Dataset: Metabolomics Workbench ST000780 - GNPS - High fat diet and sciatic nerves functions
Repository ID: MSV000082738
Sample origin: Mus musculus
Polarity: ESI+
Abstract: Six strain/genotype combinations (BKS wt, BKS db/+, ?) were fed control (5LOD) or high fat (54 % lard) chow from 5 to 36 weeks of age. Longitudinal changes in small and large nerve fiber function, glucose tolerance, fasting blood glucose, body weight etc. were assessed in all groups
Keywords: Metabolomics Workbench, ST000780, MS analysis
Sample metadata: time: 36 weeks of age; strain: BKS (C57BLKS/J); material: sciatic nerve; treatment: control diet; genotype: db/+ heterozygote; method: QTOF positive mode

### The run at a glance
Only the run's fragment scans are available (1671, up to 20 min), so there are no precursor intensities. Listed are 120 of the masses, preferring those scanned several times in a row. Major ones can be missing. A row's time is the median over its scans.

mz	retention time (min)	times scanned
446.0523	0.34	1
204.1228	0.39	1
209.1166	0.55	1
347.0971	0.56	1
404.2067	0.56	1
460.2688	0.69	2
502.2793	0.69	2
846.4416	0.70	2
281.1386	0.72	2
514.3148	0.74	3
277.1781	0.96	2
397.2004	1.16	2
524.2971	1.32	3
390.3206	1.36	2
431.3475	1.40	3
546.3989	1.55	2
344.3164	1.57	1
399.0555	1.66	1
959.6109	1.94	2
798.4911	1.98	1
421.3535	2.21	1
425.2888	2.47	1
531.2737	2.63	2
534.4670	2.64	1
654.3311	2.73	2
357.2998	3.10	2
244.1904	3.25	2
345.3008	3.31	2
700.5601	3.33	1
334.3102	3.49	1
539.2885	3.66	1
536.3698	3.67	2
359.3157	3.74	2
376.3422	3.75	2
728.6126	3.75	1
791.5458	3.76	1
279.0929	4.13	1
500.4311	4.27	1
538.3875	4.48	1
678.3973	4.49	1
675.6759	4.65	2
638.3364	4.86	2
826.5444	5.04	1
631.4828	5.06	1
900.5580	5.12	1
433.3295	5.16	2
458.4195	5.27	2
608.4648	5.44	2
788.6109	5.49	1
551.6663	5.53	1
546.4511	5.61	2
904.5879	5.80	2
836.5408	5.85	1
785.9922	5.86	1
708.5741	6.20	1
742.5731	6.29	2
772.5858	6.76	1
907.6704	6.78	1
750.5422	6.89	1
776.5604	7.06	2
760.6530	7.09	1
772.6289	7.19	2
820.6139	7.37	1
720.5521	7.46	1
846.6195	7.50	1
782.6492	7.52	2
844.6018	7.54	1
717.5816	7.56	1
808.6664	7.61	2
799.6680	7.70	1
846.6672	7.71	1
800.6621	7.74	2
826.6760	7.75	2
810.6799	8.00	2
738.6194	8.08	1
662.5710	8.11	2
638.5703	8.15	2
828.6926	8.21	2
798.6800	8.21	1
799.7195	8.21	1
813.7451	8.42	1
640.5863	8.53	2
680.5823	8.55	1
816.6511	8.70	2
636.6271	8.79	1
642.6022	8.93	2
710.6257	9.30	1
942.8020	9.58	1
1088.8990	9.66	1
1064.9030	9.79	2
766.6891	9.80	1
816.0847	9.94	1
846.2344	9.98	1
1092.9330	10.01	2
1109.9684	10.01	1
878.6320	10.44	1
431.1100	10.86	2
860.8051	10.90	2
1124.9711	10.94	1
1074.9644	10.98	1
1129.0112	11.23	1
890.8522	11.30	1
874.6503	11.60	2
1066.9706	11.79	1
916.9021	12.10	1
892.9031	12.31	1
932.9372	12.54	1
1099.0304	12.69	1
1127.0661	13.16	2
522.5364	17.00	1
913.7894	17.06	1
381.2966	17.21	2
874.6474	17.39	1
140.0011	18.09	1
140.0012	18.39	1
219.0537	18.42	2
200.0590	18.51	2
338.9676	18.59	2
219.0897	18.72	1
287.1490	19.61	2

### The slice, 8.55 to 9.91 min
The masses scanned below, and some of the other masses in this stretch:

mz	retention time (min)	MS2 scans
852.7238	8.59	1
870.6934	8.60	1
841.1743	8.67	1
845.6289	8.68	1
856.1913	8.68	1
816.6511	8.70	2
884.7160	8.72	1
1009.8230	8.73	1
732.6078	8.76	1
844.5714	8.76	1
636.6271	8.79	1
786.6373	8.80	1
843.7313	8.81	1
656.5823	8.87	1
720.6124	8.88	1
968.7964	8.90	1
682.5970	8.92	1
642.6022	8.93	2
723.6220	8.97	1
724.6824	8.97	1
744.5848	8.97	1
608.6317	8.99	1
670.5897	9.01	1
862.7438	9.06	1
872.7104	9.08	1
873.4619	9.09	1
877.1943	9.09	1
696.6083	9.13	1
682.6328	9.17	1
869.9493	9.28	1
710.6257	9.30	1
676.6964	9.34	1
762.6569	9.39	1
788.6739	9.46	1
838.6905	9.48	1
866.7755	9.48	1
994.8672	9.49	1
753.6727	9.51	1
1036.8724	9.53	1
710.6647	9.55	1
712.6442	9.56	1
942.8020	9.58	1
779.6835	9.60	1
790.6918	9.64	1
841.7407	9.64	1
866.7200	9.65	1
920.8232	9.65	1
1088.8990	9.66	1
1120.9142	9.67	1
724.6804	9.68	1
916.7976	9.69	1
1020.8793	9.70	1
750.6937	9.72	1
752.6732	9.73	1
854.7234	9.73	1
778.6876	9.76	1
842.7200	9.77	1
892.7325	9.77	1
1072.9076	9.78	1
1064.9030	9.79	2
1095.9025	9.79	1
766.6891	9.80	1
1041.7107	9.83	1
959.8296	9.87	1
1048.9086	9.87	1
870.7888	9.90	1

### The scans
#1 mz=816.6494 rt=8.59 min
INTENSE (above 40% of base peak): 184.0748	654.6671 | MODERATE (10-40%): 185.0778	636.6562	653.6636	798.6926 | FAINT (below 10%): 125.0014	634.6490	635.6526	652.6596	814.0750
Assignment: PC 38:1, C46H90NO8P, [M+H]+; phosphatidylcholine by its class-specific fragments.
Annotated peaks:
184.0748 C5H15NO4P+
652.6596 C42H86NO3+

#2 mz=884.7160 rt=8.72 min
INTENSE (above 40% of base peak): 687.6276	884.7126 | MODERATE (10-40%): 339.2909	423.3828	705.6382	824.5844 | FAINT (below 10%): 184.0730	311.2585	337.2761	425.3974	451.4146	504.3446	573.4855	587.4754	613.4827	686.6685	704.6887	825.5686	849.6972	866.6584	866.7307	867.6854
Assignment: The fragments point to monogalactosyldiacylglycerol: MGDG 18:1_24:1, C51H94O10, [M+NH4]+. Double-bond positions are not determined.
Annotated peaks:
311.2585 C19H35O3+
337.2761 C21H37O3+
339.2909 C21H39O3+
423.3828 C27H51O3+
425.3974 C27H53O3+
451.4146 C29H55O3+
686.6685 C42H88NO5+
687.6276 C45H83O4+
704.6887 C46H90NO3+
705.6382 C45H85O5+
884.7126 precursor

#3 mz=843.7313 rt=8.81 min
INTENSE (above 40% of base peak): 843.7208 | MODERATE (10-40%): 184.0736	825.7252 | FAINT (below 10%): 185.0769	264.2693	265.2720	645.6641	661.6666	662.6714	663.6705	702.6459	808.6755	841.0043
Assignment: [M+H]+ of SM 44:1;O2, C49H99N2O6P (rule-based lipid annotation). Sum composition; the individual chains are not resolved.
Annotated peaks:
184.0736 C5H15NO4P+
825.7252 C49H98N2O5P+ (loss of H2O)

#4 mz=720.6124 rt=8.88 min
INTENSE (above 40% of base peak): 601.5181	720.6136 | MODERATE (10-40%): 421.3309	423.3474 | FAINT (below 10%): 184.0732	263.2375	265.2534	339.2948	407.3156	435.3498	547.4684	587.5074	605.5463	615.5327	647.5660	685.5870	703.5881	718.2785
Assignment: Lipid: TG 41:3 (C44H78O6, [M+NH4]+). Sum composition; the individual chains are not resolved.
Annotated peaks:
263.2375 C18H31O+
407.3156 C25H43O4+
421.3309 C26H45O4+
423.3474 C26H47O4+
601.5181 C39H69O4+
615.5327 C40H71O4+
703.5881 C44H79O6+ (loss of NH3)
720.6136 precursor

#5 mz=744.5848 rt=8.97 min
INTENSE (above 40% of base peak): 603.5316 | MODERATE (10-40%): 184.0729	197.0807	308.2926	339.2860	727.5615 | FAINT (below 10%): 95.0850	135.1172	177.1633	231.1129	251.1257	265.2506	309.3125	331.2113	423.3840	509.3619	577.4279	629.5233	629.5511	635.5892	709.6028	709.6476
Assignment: Precursor loses NH3 to 727.5615. Ranked ion formulas (unconfirmed): C42H79N3NaO6+, score 0.13.

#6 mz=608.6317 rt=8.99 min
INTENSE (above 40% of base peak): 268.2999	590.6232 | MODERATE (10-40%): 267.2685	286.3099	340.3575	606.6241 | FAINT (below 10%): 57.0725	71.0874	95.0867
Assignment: Ion C40H82NO2+, likely [M+H]+ of C40H81NO2; structure open. Estimated probability 0.99. Likely class: Fatty Acyls.
Annotated peaks:
95.0867 C7H11+
267.2685 C18H35O+
268.2999 C18H38N+
286.3099 C18H40NO+
340.3575 C22H46NO+
590.6232 C40H80NO+ (loss of H2O)

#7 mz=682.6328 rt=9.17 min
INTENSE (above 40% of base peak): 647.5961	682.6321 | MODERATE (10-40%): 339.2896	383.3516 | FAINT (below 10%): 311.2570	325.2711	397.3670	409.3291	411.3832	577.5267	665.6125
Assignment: Lipid: DG 18:1_21:0 (C42H80O5, [M+NH4]+). Chain lengths come from the fragments; sn-positions and double-bond positions are open.
Annotated peaks:
311.2570 C19H35O3+
339.2896 C21H39O3+
383.3516 C24H47O3+
411.3832 C26H51O3+
647.5961 C42H79O4+ (loss of H2O + NH3)
665.6125 C42H81O5+ (loss of NH3)
682.6321 precursor

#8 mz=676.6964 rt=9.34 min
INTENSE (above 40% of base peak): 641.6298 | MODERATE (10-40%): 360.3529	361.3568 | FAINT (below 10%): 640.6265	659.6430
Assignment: Likely inorganic or metal-containing ion. Estimated probability 0.80.

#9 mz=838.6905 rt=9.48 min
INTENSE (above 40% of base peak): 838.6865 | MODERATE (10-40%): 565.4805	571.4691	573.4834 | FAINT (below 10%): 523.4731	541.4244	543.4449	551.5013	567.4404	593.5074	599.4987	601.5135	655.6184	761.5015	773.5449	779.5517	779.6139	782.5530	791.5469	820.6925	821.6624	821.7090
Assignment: triacylglycerol; TG 50:7; C53H88O6; [M+NH4]+.
Annotated peaks:
523.4731 C33H63O4+
541.4244 C35H57O4+
543.4449 C35H59O4+
551.5013 C35H67O4+
565.4805 C35H65O5+
567.4404 C37H59O4+
655.6184 C48H79+
821.6624 C53H89O6+ (loss of NH3)
838.6865 precursor

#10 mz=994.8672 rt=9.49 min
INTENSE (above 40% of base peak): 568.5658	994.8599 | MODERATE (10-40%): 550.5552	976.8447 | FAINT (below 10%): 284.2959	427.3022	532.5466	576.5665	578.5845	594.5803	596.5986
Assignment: Lipid HexCer 54:2;O3 (C60H115NO9, [M+H]+); chains and positions are not fixed. Estimated probability 0.90.
Annotated peaks:
550.5552 C36H72NO2+
568.5658 C36H74NO3+
578.5845 C38H76NO2+
596.5986 C38H78NO3+
994.8599 precursor

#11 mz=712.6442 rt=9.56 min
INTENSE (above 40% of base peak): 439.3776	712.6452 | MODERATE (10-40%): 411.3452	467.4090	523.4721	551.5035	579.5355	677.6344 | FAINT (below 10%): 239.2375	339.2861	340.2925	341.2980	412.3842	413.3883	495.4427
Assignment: The ion is C43H86NO6+. Estimated probability 1.00. Likely class: Glycerolipids.
Annotated peaks:
411.3452 C25H47O4+
439.3776 C27H51O4+
467.4090 C29H55O4+
495.4427 C31H59O4+
523.4721 C33H63O4+
551.5035 C35H67O4+
579.5355 C37H71O4+
712.6452 precursor

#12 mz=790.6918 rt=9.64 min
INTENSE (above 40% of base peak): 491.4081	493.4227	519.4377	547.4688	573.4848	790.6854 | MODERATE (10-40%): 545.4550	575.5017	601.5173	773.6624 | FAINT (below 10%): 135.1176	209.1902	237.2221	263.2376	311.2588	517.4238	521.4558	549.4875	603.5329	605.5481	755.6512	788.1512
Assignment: triacylglycerol; TG 46:3; C49H88O6; [M+NH4]+. Only the total of carbons and double bonds is known.
Annotated peaks:
237.2221 C16H29O+
263.2376 C18H31O+
491.4081 C31H55O4+
517.4238 C33H57O4+
521.4558 C33H61O4+
545.4550 C35H61O4+
575.5017 C37H67O4+
601.5173 C39H69O4+
603.5329 C39H71O4+
773.6624 C49H89O6+ (loss of NH3)
790.6854 precursor

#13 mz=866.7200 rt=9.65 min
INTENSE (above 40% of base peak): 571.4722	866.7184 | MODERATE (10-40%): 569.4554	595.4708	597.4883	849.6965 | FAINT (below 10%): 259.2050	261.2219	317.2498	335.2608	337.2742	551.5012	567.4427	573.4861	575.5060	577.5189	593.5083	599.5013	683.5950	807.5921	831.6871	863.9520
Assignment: Level 3: TG 52:7 | C55H92O6 | [M+NH4]+.
Annotated peaks:
261.2219 C18H29O+
569.4554 C37H61O4+
571.4722 C37H63O4+
573.4861 C37H65O4+
577.5189 C37H69O4+
595.4708 C39H63O4+
597.4883 C39H65O4+
599.5013 C39H67O4+
831.6871 C55H91O5+ (loss of H2O + NH3)
849.6965 C55H93O6+ (loss of NH3)
866.7184 precursor

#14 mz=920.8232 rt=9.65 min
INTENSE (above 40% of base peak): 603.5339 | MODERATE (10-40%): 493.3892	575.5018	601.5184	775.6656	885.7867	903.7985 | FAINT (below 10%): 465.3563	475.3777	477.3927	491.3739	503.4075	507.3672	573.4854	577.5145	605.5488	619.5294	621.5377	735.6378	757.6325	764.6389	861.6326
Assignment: Best ion formula, uncertain: C57H110NO7+.
Annotated peaks:
465.3563 C28H49O5+
477.3927 C30H53O4+
491.3739 C30H51O5+
493.3892 C30H53O5+
575.5018 C37H67O4+
603.5339 C39H71O4+
605.5488 C39H73O4+
764.6389 C46H86NO7+
775.6656 C48H89NO6+•
885.7867 C57H105O6+ (loss of H2O + NH3)
903.7985 C57H107O7+ (loss of NH3)

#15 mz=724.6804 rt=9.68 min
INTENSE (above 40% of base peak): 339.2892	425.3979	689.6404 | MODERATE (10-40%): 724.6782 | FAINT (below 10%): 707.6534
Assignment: diacylglycerol; DG 18:1_24:0; C45H86O5; [M+NH4]+. Chain lengths come from the fragments; sn-positions and double-bond positions are open.
Annotated peaks:
339.2892 C21H39O3+
425.3979 C27H53O3+
707.6534 C45H87O5+ (loss of NH3)
724.6782 precursor

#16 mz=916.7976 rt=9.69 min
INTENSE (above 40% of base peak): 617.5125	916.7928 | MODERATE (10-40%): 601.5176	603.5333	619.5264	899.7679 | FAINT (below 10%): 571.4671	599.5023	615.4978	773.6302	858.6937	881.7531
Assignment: Ion C57H106NO7+, likely [M+NH4]+ of C57H102O7; structure open. Estimated probability 0.99. Likely class: Glycerolipids.
Annotated peaks:
599.5023 C39H67O4+
601.5176 C39H69O4+
603.5333 C39H71O4+
615.4978 C39H67O5+
617.5125 C39H69O5+
899.7679 C57H103O7+ (loss of NH3)
916.7928 precursor

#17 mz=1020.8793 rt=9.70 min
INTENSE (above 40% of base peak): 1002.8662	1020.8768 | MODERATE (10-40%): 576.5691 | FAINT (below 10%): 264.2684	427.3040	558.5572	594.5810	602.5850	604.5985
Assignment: Ion C62H118NO9+, likely [M+H]+ of C62H117NO9; structure open. Estimated probability 0.96. Likely class: Sphingolipids.
Annotated peaks:
264.2684 C18H34N+
576.5691 C38H74NO2+
1002.8662 C62H116NO8+ (loss of H2O)
1020.8768 precursor
Possible structures for C62H117NO9 [M+H]+ (probability):
CCCCCCC=CCCCCCCCCCC(=O)OC1C(OCC(NC(=O)CCCCCCCCCCCCCCCCCCC)C(O)C=CCCCCCCCCCCCCC)OC(CO)C(O)C1O (in silico) 0.09
CCCCCCCCC=CCCCCCCCC(=O)OCC1OC(OCC(NC(=O)CCCCCCCCCCCCCCCCCCC)C(O)C=CCCCCCCCCCCCCC)C(O)C(O)C1O (in silico) 0.05
something else 0.86

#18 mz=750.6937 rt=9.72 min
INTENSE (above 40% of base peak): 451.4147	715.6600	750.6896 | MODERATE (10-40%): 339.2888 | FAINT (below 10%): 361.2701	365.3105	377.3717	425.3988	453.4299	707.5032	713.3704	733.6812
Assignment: DG 18:1_26:1, C47H88O5, [M+NH4]+; diacylglycerol by its class-specific fragments.
Annotated peaks:
339.2888 C21H39O3+
451.4147 C29H55O3+
715.6600 C47H87O4+ (loss of H2O + NH3)

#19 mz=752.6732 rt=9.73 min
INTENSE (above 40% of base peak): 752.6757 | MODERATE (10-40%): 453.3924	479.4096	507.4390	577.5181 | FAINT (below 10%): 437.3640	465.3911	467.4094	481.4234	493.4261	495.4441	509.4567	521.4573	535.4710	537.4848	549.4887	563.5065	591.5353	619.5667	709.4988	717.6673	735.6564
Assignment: Level 3: TG 43:1 | C46H86O6 | [M+NH4]+.
Annotated peaks:
437.3640 C27H49O4+
453.3924 C28H53O4+
467.4094 C29H55O4+
479.4096 C30H55O4+
481.4234 C30H57O4+
493.4261 C31H57O4+
495.4441 C31H59O4+
507.4390 C32H59O4+
509.4567 C32H61O4+
521.4573 C33H61O4+
535.4710 C34H63O4+
549.4887 C35H65O4+
563.5065 C36H67O4+
577.5181 C37H69O4+
591.5353 C38H71O4+
619.5667 C40H75O4+
735.6564 C46H87O6+ (loss of NH3)
752.6757 precursor

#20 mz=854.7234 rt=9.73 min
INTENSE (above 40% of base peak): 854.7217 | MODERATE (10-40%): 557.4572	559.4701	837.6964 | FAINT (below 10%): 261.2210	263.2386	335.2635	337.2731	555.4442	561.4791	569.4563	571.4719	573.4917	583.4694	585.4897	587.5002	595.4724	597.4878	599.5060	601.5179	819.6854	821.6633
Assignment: Lipid: TG 51:6 (C54H92O6, [M+NH4]+). Sum composition; the individual chains are not resolved.
Annotated peaks:
261.2210 C18H29O+
263.2386 C18H31O+
337.2731 C21H37O3+
555.4442 C36H59O4+
557.4572 C36H61O4+
559.4701 C36H63O4+
569.4563 C37H61O4+
571.4719 C37H63O4+
573.4917 C37H65O4+
583.4694 C38H63O4+
585.4897 C38H65O4+
595.4724 C39H63O4+
597.4878 C39H65O4+
599.5060 C39H67O4+
601.5179 C39H69O4+
819.6854 C54H91O5+ (loss of H2O + NH3)
837.6964 C54H93O6+ (loss of NH3)
854.7217 precursor

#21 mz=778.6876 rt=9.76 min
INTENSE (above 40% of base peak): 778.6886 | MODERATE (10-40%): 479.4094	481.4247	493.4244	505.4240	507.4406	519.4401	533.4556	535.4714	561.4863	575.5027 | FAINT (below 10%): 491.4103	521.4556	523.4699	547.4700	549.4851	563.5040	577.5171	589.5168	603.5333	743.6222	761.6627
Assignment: triacylglycerol; TG 45:2; C48H88O6; [M+NH4]+.
Annotated peaks:
479.4094 C30H55O4+
481.4247 C30H57O4+
491.4103 C31H55O4+
493.4244 C31H57O4+
505.4240 C32H57O4+
507.4406 C32H59O4+
519.4401 C33H59O4+
521.4556 C33H61O4+
523.4699 C33H63O4+
533.4556 C34H61O4+
535.4714 C34H63O4+
547.4700 C35H63O4+
561.4863 C36H65O4+
563.5040 C36H67O4+
575.5027 C37H67O4+
577.5171 C37H69O4+
589.5168 C38H69O4+
603.5333 C39H71O4+
761.6627 C48H89O6+ (loss of NH3)
778.6886 precursor

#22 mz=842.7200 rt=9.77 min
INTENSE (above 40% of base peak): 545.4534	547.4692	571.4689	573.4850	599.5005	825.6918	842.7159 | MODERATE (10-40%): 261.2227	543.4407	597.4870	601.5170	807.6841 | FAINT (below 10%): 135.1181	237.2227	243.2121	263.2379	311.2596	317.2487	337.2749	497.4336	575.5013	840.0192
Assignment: Formula only (level 4): ion C53H96NO6+; adduct uncertain.
Annotated peaks:
237.2227 C16H29O+
261.2227 C18H29O+
263.2379 C18H31O+
311.2596 C19H35O3+
317.2487 C21H33O2+
337.2749 C21H37O3+
543.4407 C35H59O4+
573.4850 C37H65O4+
575.5013 C37H67O4+
597.4870 C39H65O4+
601.5170 C39H69O4+
807.6841 C53H91O5+ (loss of H2O + NH3)
842.7159 precursor

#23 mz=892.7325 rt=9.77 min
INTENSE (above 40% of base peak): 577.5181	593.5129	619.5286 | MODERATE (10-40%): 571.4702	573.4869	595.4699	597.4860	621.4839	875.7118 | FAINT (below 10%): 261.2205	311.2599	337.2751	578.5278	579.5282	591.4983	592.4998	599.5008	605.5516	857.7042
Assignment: Lipid: TG 54:8 (C57H94O6, [M+NH4]+).
Annotated peaks:
571.4702 C37H63O4+
573.4869 C37H65O4+
577.5181 C37H69O4+
591.4983 C37H67O5+
593.5129 C37H69O5+
595.4699 C39H63O4+
597.4860 C39H65O4+
599.5008 C39H67O4+
619.5286 C39H71O5+
875.7118 C57H95O6+ (loss of NH3)

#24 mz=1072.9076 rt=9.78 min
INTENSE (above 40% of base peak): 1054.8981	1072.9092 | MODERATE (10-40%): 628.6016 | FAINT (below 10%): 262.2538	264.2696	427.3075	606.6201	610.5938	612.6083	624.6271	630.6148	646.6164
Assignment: Lipid HexCer 60:5;O3 (C66H121NO9, [M+H]+); chains and positions are not fixed. Estimated probability 0.92.
Annotated peaks:
264.2696 C18H34N+
610.5938 C42H76NO+
624.6271 C40H82NO3+
646.6164 C42H80NO3+
1054.8981 C66H120NO8+ (loss of H2O)
1072.9092 precursor

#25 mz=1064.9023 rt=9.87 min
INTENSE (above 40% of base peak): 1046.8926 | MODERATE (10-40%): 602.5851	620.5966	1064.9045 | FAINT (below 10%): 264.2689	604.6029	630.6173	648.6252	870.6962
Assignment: Ion C64H122NO10+, likely [M+H]+ of C64H121NO10; structure open. Estimated probability 0.97. Likely class: Sphingolipids.
Annotated peaks:
264.2689 C18H34N+
602.5851 C40H76NO2+
620.5966 C40H78NO3+
630.6173 C42H80NO2+
1046.8926 C64H120NO9+ (loss of H2O)
1064.9045 precursor
Possible structures for C64H121NO10 [M+H]+ (probability):
CCCCCCC=CCCCCCCCCCC(=O)OC1C(OCC(NC(=O)C(O)CCCCCCCCCCCCCCCCCCCC)C(O)C=CCCCCCCCCCCCCC)OC(CO)C(O)C1O 0.29
something else 0.71

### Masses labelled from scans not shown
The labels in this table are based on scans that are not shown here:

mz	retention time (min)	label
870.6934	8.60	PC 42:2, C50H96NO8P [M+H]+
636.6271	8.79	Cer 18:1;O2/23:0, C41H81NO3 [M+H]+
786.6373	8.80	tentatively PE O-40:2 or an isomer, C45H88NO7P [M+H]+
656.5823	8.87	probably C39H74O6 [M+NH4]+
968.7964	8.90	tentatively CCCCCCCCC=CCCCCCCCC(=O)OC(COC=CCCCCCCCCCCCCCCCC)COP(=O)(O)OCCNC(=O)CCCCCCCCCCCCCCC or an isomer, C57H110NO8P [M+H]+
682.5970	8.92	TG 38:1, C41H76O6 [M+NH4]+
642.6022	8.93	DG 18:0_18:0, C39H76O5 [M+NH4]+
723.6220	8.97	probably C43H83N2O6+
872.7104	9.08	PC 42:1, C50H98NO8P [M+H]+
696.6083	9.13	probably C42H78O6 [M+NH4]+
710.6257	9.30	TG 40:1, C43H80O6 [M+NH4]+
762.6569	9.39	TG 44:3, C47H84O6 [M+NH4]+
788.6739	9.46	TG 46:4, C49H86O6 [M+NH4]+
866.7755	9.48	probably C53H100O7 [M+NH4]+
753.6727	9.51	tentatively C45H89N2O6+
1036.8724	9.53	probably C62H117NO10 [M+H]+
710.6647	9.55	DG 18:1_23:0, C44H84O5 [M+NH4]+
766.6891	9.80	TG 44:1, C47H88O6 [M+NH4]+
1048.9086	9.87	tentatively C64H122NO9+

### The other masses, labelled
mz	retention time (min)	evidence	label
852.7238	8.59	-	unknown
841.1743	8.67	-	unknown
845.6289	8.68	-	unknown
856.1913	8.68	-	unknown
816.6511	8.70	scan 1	PC 38:1, C46H90NO8P [M+H]+
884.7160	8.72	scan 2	MGDG 18:1_24:1, C51H94O10 [M+NH4]+
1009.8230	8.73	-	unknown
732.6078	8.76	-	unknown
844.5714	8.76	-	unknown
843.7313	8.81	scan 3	SM 44:1;O2, C49H99N2O6P [M+H]+
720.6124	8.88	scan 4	TG 41:3, C44H78O6 [M+NH4]+
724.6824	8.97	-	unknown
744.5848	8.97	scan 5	unknown
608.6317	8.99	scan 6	probably C40H81NO2 [M+H]+
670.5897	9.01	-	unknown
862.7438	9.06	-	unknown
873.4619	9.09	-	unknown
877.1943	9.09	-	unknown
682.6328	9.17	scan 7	DG 18:1_21:0, C42H80O5 [M+NH4]+
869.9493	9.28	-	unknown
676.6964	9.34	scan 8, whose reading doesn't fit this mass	unknown
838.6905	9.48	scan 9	TG 50:7, C53H88O6 [M+NH4]+
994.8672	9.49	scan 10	HexCer 54:2;O3, C60H115NO9 [M+H]+
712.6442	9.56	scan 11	C43H86NO6+
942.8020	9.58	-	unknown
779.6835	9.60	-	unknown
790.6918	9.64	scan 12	TG 46:3, C49H88O6 [M+NH4]+
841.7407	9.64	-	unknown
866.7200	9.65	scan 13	TG 52:7, C55H92O6 [M+NH4]+
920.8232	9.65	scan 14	tentatively C57H110NO7+
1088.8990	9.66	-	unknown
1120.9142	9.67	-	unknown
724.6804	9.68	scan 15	DG 18:1_24:0, C45H86O5 [M+NH4]+
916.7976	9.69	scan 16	probably C57H102O7 [M+NH4]+
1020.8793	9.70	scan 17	probably C62H117NO9 [M+H]+
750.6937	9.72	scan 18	DG 18:1_26:1, C47H88O5 [M+NH4]+
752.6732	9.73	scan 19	TG 43:1, C46H86O6 [M+NH4]+
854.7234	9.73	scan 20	TG 51:6, C54H92O6 [M+NH4]+
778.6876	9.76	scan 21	TG 45:2, C48H88O6 [M+NH4]+
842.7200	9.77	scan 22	C53H96NO6+
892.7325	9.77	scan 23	TG 54:8, C57H94O6 [M+NH4]+
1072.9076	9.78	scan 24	HexCer 60:5;O3, C66H121NO9 [M+H]+
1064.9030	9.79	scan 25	probably C64H121NO10 [M+H]+
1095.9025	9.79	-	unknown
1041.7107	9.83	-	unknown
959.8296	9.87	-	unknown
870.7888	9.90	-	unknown